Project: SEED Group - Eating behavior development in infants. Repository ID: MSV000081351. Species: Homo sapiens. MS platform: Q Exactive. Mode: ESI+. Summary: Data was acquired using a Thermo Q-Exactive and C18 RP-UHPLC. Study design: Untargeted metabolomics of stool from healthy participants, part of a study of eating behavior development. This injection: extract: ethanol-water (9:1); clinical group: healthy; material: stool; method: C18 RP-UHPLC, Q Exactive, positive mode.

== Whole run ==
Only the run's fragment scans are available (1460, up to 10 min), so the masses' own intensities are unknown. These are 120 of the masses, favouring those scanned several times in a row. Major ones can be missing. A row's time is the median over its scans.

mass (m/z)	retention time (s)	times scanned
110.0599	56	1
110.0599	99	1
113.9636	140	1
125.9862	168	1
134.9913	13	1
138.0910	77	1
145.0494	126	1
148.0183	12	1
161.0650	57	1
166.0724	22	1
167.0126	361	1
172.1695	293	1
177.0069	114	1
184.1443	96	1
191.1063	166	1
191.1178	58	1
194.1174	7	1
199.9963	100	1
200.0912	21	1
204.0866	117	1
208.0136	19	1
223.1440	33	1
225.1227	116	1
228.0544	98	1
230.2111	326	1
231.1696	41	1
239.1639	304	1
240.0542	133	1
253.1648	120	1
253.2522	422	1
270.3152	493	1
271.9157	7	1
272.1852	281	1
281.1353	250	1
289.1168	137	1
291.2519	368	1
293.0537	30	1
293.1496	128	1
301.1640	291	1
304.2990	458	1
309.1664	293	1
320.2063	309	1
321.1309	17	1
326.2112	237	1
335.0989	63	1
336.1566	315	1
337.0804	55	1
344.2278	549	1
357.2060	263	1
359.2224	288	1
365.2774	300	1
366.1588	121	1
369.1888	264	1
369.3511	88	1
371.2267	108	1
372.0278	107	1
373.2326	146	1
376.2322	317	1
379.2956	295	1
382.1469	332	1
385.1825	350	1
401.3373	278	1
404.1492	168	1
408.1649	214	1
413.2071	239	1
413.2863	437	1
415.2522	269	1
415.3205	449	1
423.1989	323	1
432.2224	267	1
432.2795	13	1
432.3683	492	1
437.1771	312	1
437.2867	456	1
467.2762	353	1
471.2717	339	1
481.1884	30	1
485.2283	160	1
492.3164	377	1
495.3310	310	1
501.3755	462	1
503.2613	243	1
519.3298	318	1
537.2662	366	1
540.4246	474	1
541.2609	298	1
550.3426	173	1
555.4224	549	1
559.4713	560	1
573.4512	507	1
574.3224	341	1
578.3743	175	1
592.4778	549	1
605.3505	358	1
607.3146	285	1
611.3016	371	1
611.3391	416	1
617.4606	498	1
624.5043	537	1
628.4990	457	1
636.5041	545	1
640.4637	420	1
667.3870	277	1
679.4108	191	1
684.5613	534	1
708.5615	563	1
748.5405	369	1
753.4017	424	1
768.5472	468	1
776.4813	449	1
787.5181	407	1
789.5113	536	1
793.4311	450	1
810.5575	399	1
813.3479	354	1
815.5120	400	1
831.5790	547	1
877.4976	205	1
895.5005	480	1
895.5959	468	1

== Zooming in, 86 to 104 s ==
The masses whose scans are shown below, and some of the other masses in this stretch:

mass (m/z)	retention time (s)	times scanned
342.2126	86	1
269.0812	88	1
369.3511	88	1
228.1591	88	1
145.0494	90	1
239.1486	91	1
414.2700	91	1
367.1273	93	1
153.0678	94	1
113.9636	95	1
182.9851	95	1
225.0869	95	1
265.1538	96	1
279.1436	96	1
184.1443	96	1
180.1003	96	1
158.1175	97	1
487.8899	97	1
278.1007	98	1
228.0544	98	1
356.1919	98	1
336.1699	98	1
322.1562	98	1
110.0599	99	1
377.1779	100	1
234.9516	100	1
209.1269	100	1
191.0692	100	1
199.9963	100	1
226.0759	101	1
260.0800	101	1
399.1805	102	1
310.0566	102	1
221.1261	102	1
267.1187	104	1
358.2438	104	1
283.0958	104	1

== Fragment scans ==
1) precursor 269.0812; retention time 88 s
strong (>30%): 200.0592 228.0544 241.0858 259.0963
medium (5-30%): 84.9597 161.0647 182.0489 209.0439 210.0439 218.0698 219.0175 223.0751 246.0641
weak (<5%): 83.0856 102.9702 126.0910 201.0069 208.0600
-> Reads as calcium adduct ion (CaC10H17N2O4+).

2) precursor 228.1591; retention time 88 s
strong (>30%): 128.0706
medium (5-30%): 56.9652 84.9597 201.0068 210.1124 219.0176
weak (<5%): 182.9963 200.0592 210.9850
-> Ion formula probably C12H22NO3+. Another ion of the same compound would help confirm this.
Annotated peaks:
- 128.0706 C6H10NO2+ loss of C6H12O

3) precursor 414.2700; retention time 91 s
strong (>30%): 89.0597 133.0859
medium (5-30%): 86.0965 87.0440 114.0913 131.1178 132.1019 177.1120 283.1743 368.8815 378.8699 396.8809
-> Candidate ion formulas, none certain: C18H40NO9+, score 0.65. Under C18H40NO9+: assigned product ions: 283.1743 C12H27O7+, 177.1120 C8H17O4+, 89.0597 C4H9O2+, 87.0440 C4H7O2+. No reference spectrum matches.

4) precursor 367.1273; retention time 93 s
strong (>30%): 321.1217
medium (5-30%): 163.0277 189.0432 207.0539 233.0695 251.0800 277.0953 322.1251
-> Mass differences fit CH2O2 to 321.1217. Candidate ion formulas, none certain: C12H23N4O7S+, score 0.16. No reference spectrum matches.

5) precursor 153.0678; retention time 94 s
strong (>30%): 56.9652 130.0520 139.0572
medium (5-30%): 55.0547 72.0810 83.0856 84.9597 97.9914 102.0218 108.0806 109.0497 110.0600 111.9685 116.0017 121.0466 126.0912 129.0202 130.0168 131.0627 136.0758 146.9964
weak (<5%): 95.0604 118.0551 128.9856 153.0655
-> Small ions: 110.0600 C6H8NO+, 72.0810 C4H10N+, 55.0547 C4H7+. No formula scored well. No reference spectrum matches.

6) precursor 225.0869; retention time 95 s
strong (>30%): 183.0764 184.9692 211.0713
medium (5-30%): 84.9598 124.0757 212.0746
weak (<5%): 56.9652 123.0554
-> Likely formula C10H12N2O4 ([M+H]+, ion C10H13N2O4+).
Annotated peaks:
- 211.0713 C9H11N2O4+ loss of CH2
- 183.0764 C8H11N2O3+ loss of C2H2O
- 124.0757 C7H10NO+ loss of C3H3NO3
- 123.0554 C6H7N2O+ loss of C4H6O3

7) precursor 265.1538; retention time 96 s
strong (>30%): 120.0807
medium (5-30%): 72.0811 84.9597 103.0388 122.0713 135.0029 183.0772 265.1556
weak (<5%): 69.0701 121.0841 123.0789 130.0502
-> [M+H]+ of C14H20N2O3; probably Phenylalanylvaline, CC(C)C(NC(=O)C(N)Cc1ccccc1)C(=O)O or a near isomer. Likely class: Carboxylic acids and derivatives.
Annotated peaks:
- 265.1556 C14H21N2O3+ precursor
- 183.0772 C8H11N2O3+ loss of C6H10
- 130.0502 C5H8NO3+ loss of C9H13N
- 120.0807 C8H10N+ loss of C6H11NO3
- 103.0388 C4H7O3+ loss of C10H14N2
- 72.0811 C4H10N+ loss of C10H11NO3
- 69.0701 C5H9+ loss of C9H12N2O3

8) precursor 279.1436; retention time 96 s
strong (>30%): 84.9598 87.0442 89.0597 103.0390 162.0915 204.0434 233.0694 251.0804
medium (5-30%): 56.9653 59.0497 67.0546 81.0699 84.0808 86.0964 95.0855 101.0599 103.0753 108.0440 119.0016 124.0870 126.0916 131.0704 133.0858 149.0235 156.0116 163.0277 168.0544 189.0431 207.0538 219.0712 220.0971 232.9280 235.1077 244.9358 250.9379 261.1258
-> Small ions: 131.0704 C6H11O3+, 126.0916 C7H12NO+, 103.0753 C5H11O2+, 103.0390 C4H7O3+, 101.0599 C5H9O2+, 95.0855 C7H11+, 89.0597 C4H9O2+, 87.0442 C4H7O2+, 86.0964 C5H12N+, 84.0808 C5H10N+, 81.0699 C6H9+, 67.0546 C5H7+, 59.0497 C3H7O+. No formula scored well. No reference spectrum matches.

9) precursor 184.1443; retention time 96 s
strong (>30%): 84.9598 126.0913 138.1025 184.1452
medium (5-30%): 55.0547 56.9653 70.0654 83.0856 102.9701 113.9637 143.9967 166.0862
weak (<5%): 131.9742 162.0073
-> Ion formula probably C9H18N3O+.
Annotated peaks:
- 184.1452 C9H18N3O+ precursor
- 138.1025 C7H12N3+ loss of C2H6O
- 126.0913 C7H12NO+ loss of C2H6N2
- 83.0856 C6H11+ loss of C3H7N3O
- 70.0654 C4H8N+ loss of C5H10N2O
- 55.0547 C4H7+ loss of C5H11N3O

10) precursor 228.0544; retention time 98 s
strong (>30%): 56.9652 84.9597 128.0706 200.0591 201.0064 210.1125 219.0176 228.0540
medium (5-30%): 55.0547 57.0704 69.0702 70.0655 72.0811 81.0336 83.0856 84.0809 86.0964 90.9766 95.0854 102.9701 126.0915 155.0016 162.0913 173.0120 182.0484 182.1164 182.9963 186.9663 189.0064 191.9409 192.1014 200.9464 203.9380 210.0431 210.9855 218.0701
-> Mass differences fit CO to 200.0591, C2H7N to 182.9963, CH2O2 to 182.0484. Small ions: 95.0854 C7H11+, 86.0964 C5H12N+, 84.0809 C5H10N+, 83.0856 C6H11+, 81.0336 C5H5O+, 72.0811 C4H10N+, 70.0655 C4H8N+, 69.0702 C5H9+, 57.0704 C4H9+, 55.0547 C4H7+. No formula scored well. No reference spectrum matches.

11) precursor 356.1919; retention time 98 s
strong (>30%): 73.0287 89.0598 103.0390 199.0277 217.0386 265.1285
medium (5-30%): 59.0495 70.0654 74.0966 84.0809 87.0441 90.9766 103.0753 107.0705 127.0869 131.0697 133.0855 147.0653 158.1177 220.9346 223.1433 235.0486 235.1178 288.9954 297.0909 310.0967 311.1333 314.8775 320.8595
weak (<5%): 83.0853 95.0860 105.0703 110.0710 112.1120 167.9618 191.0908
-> Ion formula probably C14H30NO9+.
Candidates for C14H26O9 [M+NH4]+, with the chance of each:
- CCOC(=O)COCCOCCOCCOCCOCC(=O)O (0.41)
- none of these (0.59)
Annotated peaks:
- 311.1333 C12H23O9+ loss of C2H7N
- 265.1285 C11H21O7+ loss of C3H9NO2
- 235.1178 C10H19O6+ loss of C4H11NO3
- 191.0908 C8H15O5+ loss of C6H15NO4
- 158.1177 C8H16NO2+ loss of C6H14O7
- 147.0653 C6H11O4+
- 131.0697 C6H11O3+
- 107.0705 C4H11O3+
- 105.0703 C8H9+
- 103.0753 C5H11O2+
- 103.0390 C4H7O3+
- 95.0860 C7H11+
- 89.0598 C4H9O2+
- 87.0441 C4H7O2+
- 83.0853 C6H11+
- 73.0287 C3H5O2+
- 59.0495 C3H7O+

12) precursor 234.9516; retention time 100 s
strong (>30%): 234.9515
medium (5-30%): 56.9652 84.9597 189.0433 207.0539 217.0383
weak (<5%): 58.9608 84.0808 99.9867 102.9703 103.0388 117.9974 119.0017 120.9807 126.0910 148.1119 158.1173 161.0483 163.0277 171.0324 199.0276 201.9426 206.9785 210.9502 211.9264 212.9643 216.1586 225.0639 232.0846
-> No formula scored well. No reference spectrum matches.

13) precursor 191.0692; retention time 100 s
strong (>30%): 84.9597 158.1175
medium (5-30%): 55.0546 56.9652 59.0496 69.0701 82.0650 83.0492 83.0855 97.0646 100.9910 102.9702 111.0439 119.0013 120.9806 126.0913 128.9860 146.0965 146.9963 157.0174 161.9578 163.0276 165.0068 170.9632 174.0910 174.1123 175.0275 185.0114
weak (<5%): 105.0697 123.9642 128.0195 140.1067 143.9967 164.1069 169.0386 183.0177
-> Small ions: 126.0913 C7H12NO+, 83.0855 C6H11+, 83.0492 C5H7O+, 82.0650 C5H8N+, 69.0701 C5H9+, 59.0496 C3H7O+, 55.0546 C4H7+. No formula scored well. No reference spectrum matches.

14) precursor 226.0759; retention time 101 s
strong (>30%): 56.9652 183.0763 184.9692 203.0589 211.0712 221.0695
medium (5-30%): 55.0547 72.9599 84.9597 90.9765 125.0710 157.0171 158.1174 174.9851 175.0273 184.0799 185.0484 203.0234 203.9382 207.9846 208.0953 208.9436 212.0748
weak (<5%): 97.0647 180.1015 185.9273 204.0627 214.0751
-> Small ions: 125.0710 C6H9N2O+, 55.0547 C4H7+. No formula scored well. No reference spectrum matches.

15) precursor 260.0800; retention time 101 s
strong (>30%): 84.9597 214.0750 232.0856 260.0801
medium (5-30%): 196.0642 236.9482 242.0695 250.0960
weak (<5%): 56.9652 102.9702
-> Reads as calcium adduct ion (CaC9H18NO5+).

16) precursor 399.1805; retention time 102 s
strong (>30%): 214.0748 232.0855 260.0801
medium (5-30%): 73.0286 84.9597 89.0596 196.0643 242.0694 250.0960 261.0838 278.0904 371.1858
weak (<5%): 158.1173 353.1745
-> Small ions: 89.0596 C4H9O2+, 73.0286 C3H5O2+. No formula scored well. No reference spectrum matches.

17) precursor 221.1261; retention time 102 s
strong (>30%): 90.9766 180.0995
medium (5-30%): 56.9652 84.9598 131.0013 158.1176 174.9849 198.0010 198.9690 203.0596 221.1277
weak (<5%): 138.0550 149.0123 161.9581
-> Ion formula probably C10H18N2NaO2+. Another ion of the same compound would help confirm this.
Annotated peaks:
- 221.1277 C10H18N2NaO2+ precursor
- 180.0995 C8H15NNaO2+ loss of C2H3N
- 158.1176 C8H16NO2+ loss of C2H2NNa
- 138.0550 C7H8NO2+

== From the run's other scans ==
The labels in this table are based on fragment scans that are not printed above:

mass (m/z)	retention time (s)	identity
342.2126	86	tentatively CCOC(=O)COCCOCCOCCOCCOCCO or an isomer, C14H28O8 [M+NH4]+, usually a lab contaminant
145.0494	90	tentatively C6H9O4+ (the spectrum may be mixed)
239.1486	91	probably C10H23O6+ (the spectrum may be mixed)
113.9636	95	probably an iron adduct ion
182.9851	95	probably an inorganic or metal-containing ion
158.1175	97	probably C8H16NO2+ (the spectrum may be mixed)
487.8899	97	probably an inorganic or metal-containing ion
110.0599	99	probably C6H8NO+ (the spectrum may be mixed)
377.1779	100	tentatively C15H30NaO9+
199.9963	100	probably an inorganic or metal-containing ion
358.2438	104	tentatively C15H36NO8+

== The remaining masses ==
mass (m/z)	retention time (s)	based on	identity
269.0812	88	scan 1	probably a calcium adduct ion
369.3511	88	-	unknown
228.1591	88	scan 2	tentatively C12H22NO3+
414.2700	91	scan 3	unknown
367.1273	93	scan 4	unknown
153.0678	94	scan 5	unknown
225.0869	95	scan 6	probably C10H12N2O4 [M+H]+
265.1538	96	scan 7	likely Phenylalanylvaline or an isomer, C14H20N2O3 [M+H]+
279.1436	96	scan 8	unknown
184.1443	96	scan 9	tentatively C9H18N3O+
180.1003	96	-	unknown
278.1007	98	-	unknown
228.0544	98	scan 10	unknown
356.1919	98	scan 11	tentatively C14H30NO9+
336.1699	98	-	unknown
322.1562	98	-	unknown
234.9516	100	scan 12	unknown
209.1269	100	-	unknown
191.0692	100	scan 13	unknown
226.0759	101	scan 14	unknown
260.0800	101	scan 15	probably a calcium adduct ion
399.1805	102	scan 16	unknown
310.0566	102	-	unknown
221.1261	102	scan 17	tentatively C10H18N2NaO2+
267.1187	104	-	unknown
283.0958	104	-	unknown